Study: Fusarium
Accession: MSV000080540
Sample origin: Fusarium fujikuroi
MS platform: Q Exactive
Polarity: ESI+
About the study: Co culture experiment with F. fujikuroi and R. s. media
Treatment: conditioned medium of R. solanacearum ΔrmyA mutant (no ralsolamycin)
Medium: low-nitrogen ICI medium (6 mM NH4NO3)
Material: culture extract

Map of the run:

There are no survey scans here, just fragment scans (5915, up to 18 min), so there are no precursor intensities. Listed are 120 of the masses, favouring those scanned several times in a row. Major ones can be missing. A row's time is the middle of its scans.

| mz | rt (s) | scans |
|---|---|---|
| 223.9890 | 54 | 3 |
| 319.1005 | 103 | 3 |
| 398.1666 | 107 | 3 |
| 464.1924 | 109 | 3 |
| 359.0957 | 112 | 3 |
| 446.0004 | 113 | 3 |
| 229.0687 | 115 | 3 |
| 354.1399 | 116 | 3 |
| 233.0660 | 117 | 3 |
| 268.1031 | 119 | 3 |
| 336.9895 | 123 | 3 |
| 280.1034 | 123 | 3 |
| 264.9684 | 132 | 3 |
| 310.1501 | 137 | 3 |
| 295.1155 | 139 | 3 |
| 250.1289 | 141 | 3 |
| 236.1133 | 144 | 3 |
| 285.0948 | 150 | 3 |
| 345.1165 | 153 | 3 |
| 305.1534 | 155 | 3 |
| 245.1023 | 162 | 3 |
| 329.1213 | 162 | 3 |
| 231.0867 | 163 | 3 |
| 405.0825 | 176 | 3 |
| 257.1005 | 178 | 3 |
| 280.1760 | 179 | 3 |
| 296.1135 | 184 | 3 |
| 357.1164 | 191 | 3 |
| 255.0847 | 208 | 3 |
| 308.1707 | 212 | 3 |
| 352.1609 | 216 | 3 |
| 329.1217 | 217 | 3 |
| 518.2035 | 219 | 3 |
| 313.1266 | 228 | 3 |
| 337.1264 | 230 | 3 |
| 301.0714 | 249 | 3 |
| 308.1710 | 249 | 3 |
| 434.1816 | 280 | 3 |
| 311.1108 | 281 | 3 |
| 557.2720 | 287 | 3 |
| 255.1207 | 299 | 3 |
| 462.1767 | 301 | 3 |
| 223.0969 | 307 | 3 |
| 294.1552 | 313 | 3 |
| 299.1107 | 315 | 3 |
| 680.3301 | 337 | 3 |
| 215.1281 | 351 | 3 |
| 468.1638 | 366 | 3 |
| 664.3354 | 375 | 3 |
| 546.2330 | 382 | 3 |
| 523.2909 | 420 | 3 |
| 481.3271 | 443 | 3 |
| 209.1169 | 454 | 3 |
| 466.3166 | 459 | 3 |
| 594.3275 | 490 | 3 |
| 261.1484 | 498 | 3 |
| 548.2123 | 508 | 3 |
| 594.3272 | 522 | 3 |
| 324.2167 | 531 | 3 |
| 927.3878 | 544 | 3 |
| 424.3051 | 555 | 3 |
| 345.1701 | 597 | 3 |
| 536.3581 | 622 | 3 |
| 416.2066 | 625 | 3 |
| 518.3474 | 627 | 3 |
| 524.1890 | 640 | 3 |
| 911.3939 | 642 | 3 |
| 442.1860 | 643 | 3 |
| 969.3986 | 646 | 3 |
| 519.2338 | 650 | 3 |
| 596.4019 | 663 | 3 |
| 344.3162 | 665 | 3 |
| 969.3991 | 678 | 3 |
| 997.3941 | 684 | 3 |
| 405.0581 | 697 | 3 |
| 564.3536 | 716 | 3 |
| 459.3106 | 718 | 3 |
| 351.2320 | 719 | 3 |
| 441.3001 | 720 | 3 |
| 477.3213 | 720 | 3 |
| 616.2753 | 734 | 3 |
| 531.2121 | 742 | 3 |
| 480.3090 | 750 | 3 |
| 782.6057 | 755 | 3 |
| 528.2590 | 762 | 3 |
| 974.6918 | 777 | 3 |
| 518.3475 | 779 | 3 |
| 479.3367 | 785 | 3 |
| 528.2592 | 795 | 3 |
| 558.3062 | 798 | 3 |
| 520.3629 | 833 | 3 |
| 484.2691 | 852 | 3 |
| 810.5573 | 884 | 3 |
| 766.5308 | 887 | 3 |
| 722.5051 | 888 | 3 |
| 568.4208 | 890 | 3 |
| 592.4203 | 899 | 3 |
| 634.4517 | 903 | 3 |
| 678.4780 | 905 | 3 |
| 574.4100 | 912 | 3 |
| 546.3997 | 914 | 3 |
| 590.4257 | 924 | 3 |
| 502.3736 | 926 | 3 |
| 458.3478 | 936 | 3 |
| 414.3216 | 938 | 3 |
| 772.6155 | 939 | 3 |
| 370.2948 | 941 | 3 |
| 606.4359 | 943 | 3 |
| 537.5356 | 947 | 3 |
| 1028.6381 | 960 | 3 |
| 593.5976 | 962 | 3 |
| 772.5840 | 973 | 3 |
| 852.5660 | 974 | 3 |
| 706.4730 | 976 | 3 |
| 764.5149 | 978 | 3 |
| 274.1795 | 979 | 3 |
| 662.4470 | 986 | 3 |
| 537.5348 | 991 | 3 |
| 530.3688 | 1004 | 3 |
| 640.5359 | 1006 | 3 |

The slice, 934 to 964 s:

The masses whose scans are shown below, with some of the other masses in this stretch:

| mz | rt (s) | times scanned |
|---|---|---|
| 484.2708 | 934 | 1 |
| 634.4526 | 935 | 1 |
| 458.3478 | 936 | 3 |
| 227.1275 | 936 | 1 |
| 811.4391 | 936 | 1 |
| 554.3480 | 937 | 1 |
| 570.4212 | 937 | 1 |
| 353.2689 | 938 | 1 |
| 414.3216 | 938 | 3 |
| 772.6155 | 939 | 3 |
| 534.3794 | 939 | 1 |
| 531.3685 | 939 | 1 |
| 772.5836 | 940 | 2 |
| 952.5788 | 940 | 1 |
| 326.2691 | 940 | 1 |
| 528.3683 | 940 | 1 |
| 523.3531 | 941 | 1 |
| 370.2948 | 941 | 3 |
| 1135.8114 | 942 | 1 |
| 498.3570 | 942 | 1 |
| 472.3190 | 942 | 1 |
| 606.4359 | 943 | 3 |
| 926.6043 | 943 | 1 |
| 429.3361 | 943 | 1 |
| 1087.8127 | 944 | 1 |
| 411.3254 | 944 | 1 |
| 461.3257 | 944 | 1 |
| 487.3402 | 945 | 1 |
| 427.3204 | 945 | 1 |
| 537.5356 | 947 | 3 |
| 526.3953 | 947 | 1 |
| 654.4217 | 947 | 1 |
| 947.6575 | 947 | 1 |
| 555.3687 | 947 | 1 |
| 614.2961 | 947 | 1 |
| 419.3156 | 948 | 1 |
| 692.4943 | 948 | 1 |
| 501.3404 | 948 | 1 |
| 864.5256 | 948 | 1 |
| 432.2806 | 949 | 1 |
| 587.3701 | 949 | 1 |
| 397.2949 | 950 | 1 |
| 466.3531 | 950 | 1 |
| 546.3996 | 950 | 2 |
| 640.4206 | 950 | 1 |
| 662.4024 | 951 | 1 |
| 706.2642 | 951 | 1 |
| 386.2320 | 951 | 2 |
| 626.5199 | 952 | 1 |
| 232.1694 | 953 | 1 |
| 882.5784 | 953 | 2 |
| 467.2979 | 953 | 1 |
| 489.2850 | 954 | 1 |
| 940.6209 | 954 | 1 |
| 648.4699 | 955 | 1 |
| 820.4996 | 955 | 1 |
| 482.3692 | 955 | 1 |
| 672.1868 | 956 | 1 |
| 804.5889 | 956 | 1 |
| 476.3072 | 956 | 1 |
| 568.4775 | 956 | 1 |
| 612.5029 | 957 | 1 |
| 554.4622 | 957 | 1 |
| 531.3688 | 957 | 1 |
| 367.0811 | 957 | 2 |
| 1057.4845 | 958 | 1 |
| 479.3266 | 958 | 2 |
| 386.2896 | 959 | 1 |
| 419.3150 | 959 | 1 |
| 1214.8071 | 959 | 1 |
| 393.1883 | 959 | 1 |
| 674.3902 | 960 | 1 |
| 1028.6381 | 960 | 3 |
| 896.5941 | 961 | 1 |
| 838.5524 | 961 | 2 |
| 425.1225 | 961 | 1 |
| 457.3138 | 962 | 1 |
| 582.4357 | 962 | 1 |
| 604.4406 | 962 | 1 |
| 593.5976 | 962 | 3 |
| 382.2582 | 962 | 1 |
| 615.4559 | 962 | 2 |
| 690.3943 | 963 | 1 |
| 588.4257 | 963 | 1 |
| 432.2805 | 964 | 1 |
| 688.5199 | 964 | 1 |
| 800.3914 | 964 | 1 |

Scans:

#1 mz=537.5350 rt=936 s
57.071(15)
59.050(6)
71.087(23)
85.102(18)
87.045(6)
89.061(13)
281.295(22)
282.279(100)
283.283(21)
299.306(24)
Ion formula probably C34H69N2O2+. This scan alone may not settle the call.

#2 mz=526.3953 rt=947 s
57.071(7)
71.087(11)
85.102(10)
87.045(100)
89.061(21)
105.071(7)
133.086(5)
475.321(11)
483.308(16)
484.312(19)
Likely formula C26H52O9 ([M+NH4]+, ion C26H56NO9+). Confidence 0.91.
Annotated peaks: 57.071: C4H9+; 71.087: C5H11+; 85.102: C6H13+; 87.045: C4H7O2+; 89.061: C4H9O2+; 105.071: C8H9+; 133.086: C6H13O3+
Candidates for C26H52O9 [M+NH4]+, with the chance of each: CCCCCCCCCCOCCOCCOCCOCCOCCOCCOCCOC(C)=O 0.50; not listed 0.50

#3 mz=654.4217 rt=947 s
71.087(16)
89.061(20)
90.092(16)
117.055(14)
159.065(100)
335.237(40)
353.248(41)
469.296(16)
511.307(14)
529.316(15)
Small ions: 117.055 C5H9O3+, 90.092 C4H12NO+, 89.061 C4H9O2+. Formula: undetermined. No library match.

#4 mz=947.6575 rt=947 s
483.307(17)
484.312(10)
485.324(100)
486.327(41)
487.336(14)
Ion formula C56H92NaO10+; adduct and structure open. Confidence 1.00.
Annotated peaks: 483.307: C37H39+

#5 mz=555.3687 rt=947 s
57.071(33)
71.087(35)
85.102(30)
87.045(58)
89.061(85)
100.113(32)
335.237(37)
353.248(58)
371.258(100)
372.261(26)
Small ions: 100.113 C6H14N+, 89.061 C4H9O2+, 87.045 C4H7O2+, 85.102 C6H13+. Formula: undetermined. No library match.

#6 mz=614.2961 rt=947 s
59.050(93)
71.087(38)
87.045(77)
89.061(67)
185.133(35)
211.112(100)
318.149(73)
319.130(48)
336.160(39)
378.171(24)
Small ions: 89.061 C4H9O2+, 87.045 C4H7O2+. Formula: undetermined. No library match.

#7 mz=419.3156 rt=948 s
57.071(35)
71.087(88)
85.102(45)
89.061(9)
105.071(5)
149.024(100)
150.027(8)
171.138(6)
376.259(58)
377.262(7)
Small ions: 105.071 C8H9+, 89.061 C4H9O2+, 85.102 C6H13+. Formula: undetermined. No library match.

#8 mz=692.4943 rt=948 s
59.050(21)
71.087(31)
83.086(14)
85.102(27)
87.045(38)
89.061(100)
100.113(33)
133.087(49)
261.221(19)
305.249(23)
Ion formula probably C36H70NO11+. Confidence 0.85.
Annotated peaks: 59.050: C3H7O+; 71.087: C5H11+; 83.086: C6H11+; 85.102: C6H13+; 87.045: C4H7O2+; 89.061: C4H9O2+; 133.087: C6H13O3+; 305.249: C20H33O2+

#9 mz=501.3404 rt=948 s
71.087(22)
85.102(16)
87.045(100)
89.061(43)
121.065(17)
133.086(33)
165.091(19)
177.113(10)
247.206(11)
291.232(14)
Small ions: 133.086 C6H13O3+, 121.065 C8H9O+, 89.061 C4H9O2+, 87.045 C4H7O2+, 85.102 C6H13+. Tentative formulas, best first: C27H49O8+ 0.38. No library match.

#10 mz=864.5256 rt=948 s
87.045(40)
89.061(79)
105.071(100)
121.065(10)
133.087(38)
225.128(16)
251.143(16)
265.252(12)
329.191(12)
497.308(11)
Small ions: 133.087 C6H13O3+, 121.065 C8H9O+, 105.071 C8H9+, 89.061 C4H9O2+, 87.045 C4H7O2+. Formula: undetermined. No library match.

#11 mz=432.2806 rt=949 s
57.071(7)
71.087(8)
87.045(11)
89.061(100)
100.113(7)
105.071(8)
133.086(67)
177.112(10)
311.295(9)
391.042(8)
[M+NH4]+ of C18H38O10, probably Nonaethylene glycol, OCCOCCOCCOCCOCCOCCOCCOCCOCCO. Confidence 0.83.
Annotated peaks: 57.071: C4H9+; 71.087: C5H11+; 87.045: C4H7O2+; 89.061: C4H9O2+; 105.071: C8H9+; 133.086: C6H13O3+; 177.112: C8H17O4+
Candidates for C18H38O10 [M+NH4]+, with the chance of each: Nonaethylene glycol, OCCOCCOCCOCCOCCOCCOCCOCCOCCO 0.83; not listed 0.17

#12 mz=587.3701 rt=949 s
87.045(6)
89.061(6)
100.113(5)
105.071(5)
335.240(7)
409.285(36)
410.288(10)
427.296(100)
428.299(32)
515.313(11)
Small ions: 100.113 C6H14N+, 89.061 C4H9O2+, 87.045 C4H7O2+. Formula: undetermined. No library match.

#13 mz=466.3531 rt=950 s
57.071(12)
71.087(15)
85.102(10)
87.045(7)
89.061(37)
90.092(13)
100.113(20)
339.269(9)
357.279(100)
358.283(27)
Likely formula C27H44O5 ([M+NH4]+, ion C27H48NO5+). Confidence 0.91.
Annotated peaks: 57.071: C4H9+; 71.087: C5H11+; 85.102: C6H13+; 87.045: C4H7O2+; 339.269: C24H35O+; 357.279: C24H37O2+

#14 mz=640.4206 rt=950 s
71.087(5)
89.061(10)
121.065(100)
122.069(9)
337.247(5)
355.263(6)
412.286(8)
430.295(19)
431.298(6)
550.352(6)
Ion formula probably C38H58NO7+. Confidence 0.84.
Annotated peaks: 71.087: C5H11+; 121.065: C8H9O+; 355.263: C24H35O2+; 412.286: C26H38NO3+; 430.295: C26H40NO4+

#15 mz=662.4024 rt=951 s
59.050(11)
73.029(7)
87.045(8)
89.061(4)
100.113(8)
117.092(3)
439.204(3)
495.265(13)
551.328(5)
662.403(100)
Ion formula probably C38H57NNaO7+. Another ion of the same compound would help confirm this. Confidence 0.82.
Annotated peaks: 59.050: C3H7O+; 73.029: C3H5O2+; 87.045: C4H7O2+; 100.113: C6H14N+; 117.092: C6H13O2+; 495.265: C29H37NO6+•; 551.328: C33H45NO6+•; 662.403: C38H57NNaO7+ (precursor)

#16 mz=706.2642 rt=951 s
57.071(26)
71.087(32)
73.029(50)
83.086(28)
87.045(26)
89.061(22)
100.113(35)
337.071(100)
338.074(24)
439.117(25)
Small ions: 100.113 C6H14N+, 89.061 C4H9O2+, 87.045 C4H7O2+, 83.086 C6H11+. Formula: undetermined. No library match.

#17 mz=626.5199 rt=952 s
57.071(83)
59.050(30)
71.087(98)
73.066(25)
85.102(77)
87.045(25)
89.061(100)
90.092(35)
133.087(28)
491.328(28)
Ion formula C33H72NO9+; adduct and structure open. Confidence 0.96.
Annotated peaks: 57.071: C4H9+; 59.050: C3H7O+; 71.087: C5H11+; 73.066: C4H9O+; 85.102: C6H13+; 87.045: C4H7O2+

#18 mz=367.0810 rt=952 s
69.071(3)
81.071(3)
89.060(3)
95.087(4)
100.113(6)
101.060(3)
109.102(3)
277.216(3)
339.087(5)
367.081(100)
Ion formula probably C20H15O7+. This scan alone may not settle the call.

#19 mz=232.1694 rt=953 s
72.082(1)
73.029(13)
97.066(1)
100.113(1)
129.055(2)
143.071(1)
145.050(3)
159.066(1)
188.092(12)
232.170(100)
Small ions: 100.113 C6H14N+, 97.066 C6H9O+. Formula: undetermined. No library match.

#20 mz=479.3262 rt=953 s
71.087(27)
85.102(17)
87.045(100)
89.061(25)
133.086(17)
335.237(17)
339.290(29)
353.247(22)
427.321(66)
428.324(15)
Small ions: 133.086 C6H13O3+, 89.061 C4H9O2+, 87.045 C4H7O2+, 85.102 C6H13+. Formula: undetermined. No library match.

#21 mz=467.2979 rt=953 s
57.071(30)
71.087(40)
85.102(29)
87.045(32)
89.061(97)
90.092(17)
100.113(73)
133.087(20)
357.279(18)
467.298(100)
Likely formula C24H44O7 ([M+Na]+, ion C24H44NaO7+). Another ion of the same compound would help confirm this. Confidence 0.80.
Annotated peaks: 57.071: C4H9+; 71.087: C5H11+; 85.102: C6H13+; 87.045: C4H7O2+; 357.279: C22H38NaO2+; 467.298: C24H44NaO7+ (precursor)

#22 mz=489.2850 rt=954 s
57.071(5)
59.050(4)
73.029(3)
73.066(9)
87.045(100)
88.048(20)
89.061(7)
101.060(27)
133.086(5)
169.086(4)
Ion formula probably C28H41O7+. Confidence 0.60.
Annotated peaks: 57.071: C4H9+; 73.066: C4H9O+; 87.045: C4H7O2+; 101.060: C5H9O2+; 169.086: C9H13O3+

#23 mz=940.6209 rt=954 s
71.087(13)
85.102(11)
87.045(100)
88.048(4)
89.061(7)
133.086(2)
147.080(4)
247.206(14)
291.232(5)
Small ions: 89.061 C4H9O2+, 87.045 C4H7O2+, 85.102 C6H13+. Formula: undetermined. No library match.

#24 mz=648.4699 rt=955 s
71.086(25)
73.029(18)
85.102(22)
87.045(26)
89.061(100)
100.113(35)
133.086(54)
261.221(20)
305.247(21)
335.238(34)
Ion formula C34H66NO10+; adduct and structure open. Confidence 0.97.
Annotated peaks: 71.086: C5H11+; 73.029: C3H5O2+; 85.102: C6H13+; 87.045: C4H7O2+; 261.221: C18H29O+; 335.238: C24H31O+

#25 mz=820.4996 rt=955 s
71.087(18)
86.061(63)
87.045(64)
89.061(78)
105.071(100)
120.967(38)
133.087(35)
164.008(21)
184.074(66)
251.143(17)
Small ions: 133.087 C6H13O3+, 105.071 C8H9+, 89.061 C4H9O2+, 87.045 C4H7O2+, 86.061 C4H8NO+. Formula: undetermined. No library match.

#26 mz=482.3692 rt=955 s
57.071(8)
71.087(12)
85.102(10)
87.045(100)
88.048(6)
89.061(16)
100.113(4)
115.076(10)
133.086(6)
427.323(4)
[M+NH4]+ of C24H48O8; a weak lead is CCCCCCCCCCOCCOCCOCCOCCOCCOCCOC(C)=O or something close to it. Confidence 0.50.
Annotated peaks: 57.071: C4H9+; 71.087: C5H11+; 85.102: C6H13+; 87.045: C4H7O2+; 89.061: C4H9O2+; 115.076: C6H11O2+; 133.086: C6H13O3+
Candidates for C24H48O8 [M+NH4]+, with the chance of each: CCCCCCCCCCOCCOCCOCCOCCOCCOCCOC(C)=O 0.29; not listed 0.71

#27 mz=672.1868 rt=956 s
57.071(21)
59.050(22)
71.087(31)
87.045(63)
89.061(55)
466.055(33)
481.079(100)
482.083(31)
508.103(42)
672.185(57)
Small ions: 89.061 C4H9O2+, 87.045 C4H7O2+. Formula: undetermined. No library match.

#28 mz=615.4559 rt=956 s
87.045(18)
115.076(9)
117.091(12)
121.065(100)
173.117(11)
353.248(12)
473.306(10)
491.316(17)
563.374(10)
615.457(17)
Small ions: 121.065 C8H9O+, 117.091 C6H13O2+, 115.076 C6H11O2+, 87.045 C4H7O2+. Formula: undetermined. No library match.

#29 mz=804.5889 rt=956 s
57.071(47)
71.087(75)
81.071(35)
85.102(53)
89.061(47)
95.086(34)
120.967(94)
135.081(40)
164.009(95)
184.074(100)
Ion formula probably C45H84NNaO7P+. Confidence 0.84.
Annotated peaks: 57.071: C4H9+; 71.087: C5H11+; 81.071: C6H9+; 85.102: C6H13+; 95.086: C7H11+; 135.081: C9H11O+; 164.009: C2H8NNaO4P+

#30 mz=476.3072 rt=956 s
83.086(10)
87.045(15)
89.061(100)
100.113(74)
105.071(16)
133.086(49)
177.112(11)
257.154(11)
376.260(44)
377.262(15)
Ion formula C20H46NO11+; adduct and structure open. Confidence 0.91.
Annotated peaks: 83.086: C6H11+; 87.045: C4H7O2+; 89.061: C4H9O2+; 105.071: C8H9+; 133.086: C6H13O3+; 177.112: C8H17O4+; 257.154: C17H21O2+

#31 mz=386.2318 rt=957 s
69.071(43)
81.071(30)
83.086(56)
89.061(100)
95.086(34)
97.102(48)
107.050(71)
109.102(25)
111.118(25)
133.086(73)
Likely formula C23H28O4 ([M+NH4]+, ion C23H32NO4+). Confidence 0.90.
Annotated peaks: 69.071: C5H9+; 81.071: C6H9+; 83.086: C6H11+; 95.086: C7H11+; 97.102: C7H13+; 107.050: C7H7O+; 109.102: C8H13+; 111.118: C8H15+
Candidates for C23H28O4 [M+NH4]+, with the chance of each: CC(C)(C)c1cc(C=O)cc(Cc2cc(C=O)cc(C(C)(C)C)c2O)c1O 0.10; CC(C)(C)c1cc(Cc2cc(C=O)c(O)c(C(C)(C)C)c2)cc(C=O)c1O 0.05; not listed 0.85

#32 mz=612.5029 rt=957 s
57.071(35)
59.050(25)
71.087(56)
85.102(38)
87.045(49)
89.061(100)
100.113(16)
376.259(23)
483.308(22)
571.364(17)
[M+NH4]+ of C32H66O9; a weak lead is CCCCCCCCCCCCCCCCOCCOCCOCCOCCOCCOCCOCCOCCO or something close to it. Confidence 0.52. Likely class: Organooxygen compounds.
Annotated peaks: 57.071: C4H9+; 59.050: C3H7O+; 71.087: C5H11+; 85.102: C6H13+; 87.045: C4H7O2+
Candidates for C32H66O9 [M+NH4]+, with the chance of each: CCCCCCCCCCCCCCCCOCCOCCOCCOCCOCCOCCOCCOCCO 0.24; CCCCCCCCCCCCCCOCC(C)OCC(C)OCCOCCOCCOCCOCCOCCO 0.08; CCCCCCCCCCCCCCCOCC(C)OCCOCCOCCOCCOCCOCCOCCO 0.03; not listed 0.65

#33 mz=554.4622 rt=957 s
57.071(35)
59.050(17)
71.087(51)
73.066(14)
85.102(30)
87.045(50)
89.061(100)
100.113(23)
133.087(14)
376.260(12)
Ion formula C29H64NO8+; adduct and structure open. Confidence 1.00.
Annotated peaks: 57.071: C4H9+; 59.050: C3H7O+; 71.087: C5H11+; 73.066: C4H9O+; 85.102: C6H13+; 87.045: C4H7O2+

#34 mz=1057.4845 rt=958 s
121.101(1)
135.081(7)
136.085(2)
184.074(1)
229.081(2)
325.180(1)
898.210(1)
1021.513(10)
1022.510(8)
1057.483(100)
Neutral losses: HCl to 1021.513. Small ions: 135.081 C9H11O+, 121.101 C9H13+. Formula: undetermined. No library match.

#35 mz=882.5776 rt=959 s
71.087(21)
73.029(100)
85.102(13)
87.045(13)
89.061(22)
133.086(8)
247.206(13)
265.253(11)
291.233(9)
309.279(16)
Small ions: 133.086 C6H13O3+, 89.061 C4H9O2+, 87.045 C4H7O2+, 85.102 C6H13+. Formula: undetermined. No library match.

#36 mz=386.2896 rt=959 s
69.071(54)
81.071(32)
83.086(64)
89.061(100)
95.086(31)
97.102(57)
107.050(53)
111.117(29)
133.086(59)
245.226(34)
Ion formula probably C21H40NO5+. Confidence 0.77.
Annotated peaks: 69.071: C5H9+; 81.071: C6H9+; 83.086: C6H11+; 95.086: C7H11+; 97.102: C7H13+; 107.050: C7H7O+; 111.117: C8H15+; 245.226: C18H29+

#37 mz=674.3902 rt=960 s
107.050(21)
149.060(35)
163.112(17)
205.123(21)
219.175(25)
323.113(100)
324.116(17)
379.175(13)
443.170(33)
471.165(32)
Likely formula C37H52O10 ([M+NH4]+, ion C37H56NO10+). Confidence 0.94. Likely class: Benzene and substituted derivatives.
Annotated peaks: 107.050: C7H7O+; 149.060: C9H9O2+; 163.112: C11H15O+; 205.123: C13H17O2+; 219.175: C15H23O+; 323.113: C16H19O7+; 379.175: C20H27O7+; 443.170: C24H27O8+

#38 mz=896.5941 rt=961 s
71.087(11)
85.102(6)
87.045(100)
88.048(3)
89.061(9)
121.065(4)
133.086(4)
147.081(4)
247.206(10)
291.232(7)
Likely formula C45H82O16 ([M+NH4]+, ion C45H86NO16+). Confidence 0.91.
Annotated peaks: 71.087: C5H11+; 85.102: C6H13+; 87.045: C4H7O2+; 89.061: C4H9O2+; 133.086: C6H13O3+; 247.206: C17H27O+; 291.232: C19H31O2+
Candidates for C45H82O16 [M+NH4]+, with the chance of each: CCCCCCCCCc1ccc(OCCOCCOCCOCCOCCOCCOCCOCCOCCOCCOCCOCCOCCOCCOC(C)=O)cc1 (in silico) 0.22; not listed 0.78

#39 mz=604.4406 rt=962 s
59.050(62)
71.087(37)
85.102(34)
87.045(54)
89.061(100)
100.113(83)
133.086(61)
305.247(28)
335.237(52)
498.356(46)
Ion formula C32H62NO9+; adduct and structure open. Confidence 0.96. Likely class: Phenol ethers.
Annotated peaks: 59.050: C3H7O+; 71.087: C5H11+; 85.102: C6H13+; 87.045: C4H7O2+; 498.356: C28H50O7+•

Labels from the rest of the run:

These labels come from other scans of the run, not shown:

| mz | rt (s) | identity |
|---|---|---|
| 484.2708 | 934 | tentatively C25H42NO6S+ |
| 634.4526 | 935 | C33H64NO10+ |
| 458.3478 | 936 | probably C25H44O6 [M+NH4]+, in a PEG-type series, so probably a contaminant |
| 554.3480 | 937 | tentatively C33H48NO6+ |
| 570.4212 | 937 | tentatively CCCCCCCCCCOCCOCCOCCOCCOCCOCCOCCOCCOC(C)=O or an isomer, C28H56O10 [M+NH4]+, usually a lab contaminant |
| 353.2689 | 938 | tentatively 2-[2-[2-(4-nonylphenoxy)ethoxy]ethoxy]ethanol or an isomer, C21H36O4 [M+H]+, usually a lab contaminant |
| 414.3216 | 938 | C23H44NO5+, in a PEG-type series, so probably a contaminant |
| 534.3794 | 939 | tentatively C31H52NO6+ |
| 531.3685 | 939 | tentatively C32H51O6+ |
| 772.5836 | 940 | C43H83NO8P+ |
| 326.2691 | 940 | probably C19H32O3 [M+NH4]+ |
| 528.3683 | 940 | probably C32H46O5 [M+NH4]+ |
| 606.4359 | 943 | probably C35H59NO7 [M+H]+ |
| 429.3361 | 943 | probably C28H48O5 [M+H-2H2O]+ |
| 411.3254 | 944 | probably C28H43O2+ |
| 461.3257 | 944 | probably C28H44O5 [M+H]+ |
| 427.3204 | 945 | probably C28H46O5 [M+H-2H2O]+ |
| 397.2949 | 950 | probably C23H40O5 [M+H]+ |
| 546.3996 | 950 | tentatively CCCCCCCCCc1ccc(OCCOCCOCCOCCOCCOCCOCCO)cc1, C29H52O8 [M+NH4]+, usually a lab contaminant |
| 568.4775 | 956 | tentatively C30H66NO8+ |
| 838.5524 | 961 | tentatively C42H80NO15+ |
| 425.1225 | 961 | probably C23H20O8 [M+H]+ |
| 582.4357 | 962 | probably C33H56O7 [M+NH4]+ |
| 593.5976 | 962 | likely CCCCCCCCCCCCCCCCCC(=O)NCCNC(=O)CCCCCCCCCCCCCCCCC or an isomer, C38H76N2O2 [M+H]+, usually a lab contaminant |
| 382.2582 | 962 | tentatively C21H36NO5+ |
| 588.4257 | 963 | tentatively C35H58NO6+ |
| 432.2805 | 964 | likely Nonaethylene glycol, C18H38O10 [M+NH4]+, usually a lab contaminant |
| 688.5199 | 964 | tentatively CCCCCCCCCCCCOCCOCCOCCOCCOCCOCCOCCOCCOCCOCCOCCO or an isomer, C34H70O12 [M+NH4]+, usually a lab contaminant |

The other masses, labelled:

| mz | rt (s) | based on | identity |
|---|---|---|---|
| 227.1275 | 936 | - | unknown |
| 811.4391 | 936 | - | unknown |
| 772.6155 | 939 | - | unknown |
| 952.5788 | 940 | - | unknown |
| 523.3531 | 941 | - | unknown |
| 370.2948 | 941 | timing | probably [M+NH4]+ of the molecule that gives 353.2689 (C21H36O4), usually a lab contaminant |
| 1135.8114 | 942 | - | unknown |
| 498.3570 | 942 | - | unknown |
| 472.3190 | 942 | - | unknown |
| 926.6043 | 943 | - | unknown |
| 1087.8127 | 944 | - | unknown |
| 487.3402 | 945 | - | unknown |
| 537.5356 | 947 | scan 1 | tentatively C34H69N2O2+ |
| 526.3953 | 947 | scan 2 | probably C26H52O9 [M+NH4]+ |
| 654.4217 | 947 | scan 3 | unknown |
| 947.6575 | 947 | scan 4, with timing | probably [2M+Na]+ of the molecule that gives 427.3204 (C28H46O5) |
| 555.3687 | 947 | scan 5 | unknown |
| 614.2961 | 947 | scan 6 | unknown |
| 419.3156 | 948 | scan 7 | unknown |
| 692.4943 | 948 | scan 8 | tentatively C36H70NO11+ |
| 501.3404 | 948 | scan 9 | unknown |
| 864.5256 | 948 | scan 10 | unknown |
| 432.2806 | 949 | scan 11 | likely Nonaethylene glycol, C18H38O10 [M+NH4]+, usually a lab contaminant |
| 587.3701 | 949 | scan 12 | unknown |
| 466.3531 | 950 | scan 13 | probably C27H44O5 [M+NH4]+ |
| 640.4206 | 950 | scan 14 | tentatively C38H58NO7+ |
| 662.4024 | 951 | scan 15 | tentatively C38H57NNaO7+ |
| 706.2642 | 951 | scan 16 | unknown |
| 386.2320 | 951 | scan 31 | probably C23H28O4 [M+NH4]+ |
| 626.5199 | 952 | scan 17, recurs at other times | C33H72NO9+ (perhaps background, or a peak's tail) |
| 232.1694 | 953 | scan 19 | unknown |
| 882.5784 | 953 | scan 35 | unknown |
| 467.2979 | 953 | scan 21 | probably C24H44O7 [M+Na]+ |
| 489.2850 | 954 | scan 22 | tentatively C28H41O7+ |
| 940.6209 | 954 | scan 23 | unknown |
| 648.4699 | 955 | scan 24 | C34H66NO10+ |
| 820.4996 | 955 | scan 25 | unknown |
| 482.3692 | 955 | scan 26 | tentatively CCCCCCCCCCOCCOCCOCCOCCOCCOCCOC(C)=O or an isomer, C24H48O8 [M+NH4]+, usually a lab contaminant |
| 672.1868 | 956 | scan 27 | unknown |
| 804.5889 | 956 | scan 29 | tentatively C45H84NNaO7P+ |
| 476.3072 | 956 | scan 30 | C20H46NO11+ |
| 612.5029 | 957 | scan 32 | tentatively CCCCCCCCCCCCCCCCOCCOCCOCCOCCOCCOCCOCCOCCO or an isomer, C32H66O9 [M+NH4]+, usually a lab contaminant |
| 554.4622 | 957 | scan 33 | C29H64NO8+ |
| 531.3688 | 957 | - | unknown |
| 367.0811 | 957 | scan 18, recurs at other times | tentatively C20H15O7+ (perhaps background, or a peak's tail) |
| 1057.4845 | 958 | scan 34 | unknown |
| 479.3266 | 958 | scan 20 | unknown |
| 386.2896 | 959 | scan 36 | tentatively C21H40NO5+ |
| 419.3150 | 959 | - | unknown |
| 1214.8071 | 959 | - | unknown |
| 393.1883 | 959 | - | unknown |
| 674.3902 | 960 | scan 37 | probably C37H52O10 [M+NH4]+ |
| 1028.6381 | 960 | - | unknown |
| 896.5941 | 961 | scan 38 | probably C45H82O16 [M+NH4]+ |
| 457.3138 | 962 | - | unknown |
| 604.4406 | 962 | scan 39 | C32H62NO9+ |
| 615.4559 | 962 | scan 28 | unknown |
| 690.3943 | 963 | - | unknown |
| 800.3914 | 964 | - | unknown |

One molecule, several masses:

- At 938 s, 2 masses probably come from one molecule, tentatively 2-[2-[2-(4-nonylphenoxy)ethoxy]ethoxy]ethanol or an isomer (C21H36O4), usually a lab contaminant: 353.2689 [M+H]+ and 370.2948 [M+NH4]+.
- At 945 s, 2 masses probably come from one molecule, C28H46O5: 427.3204 [M+H-2H2O]+ and 947.6575 [2M+Na]+.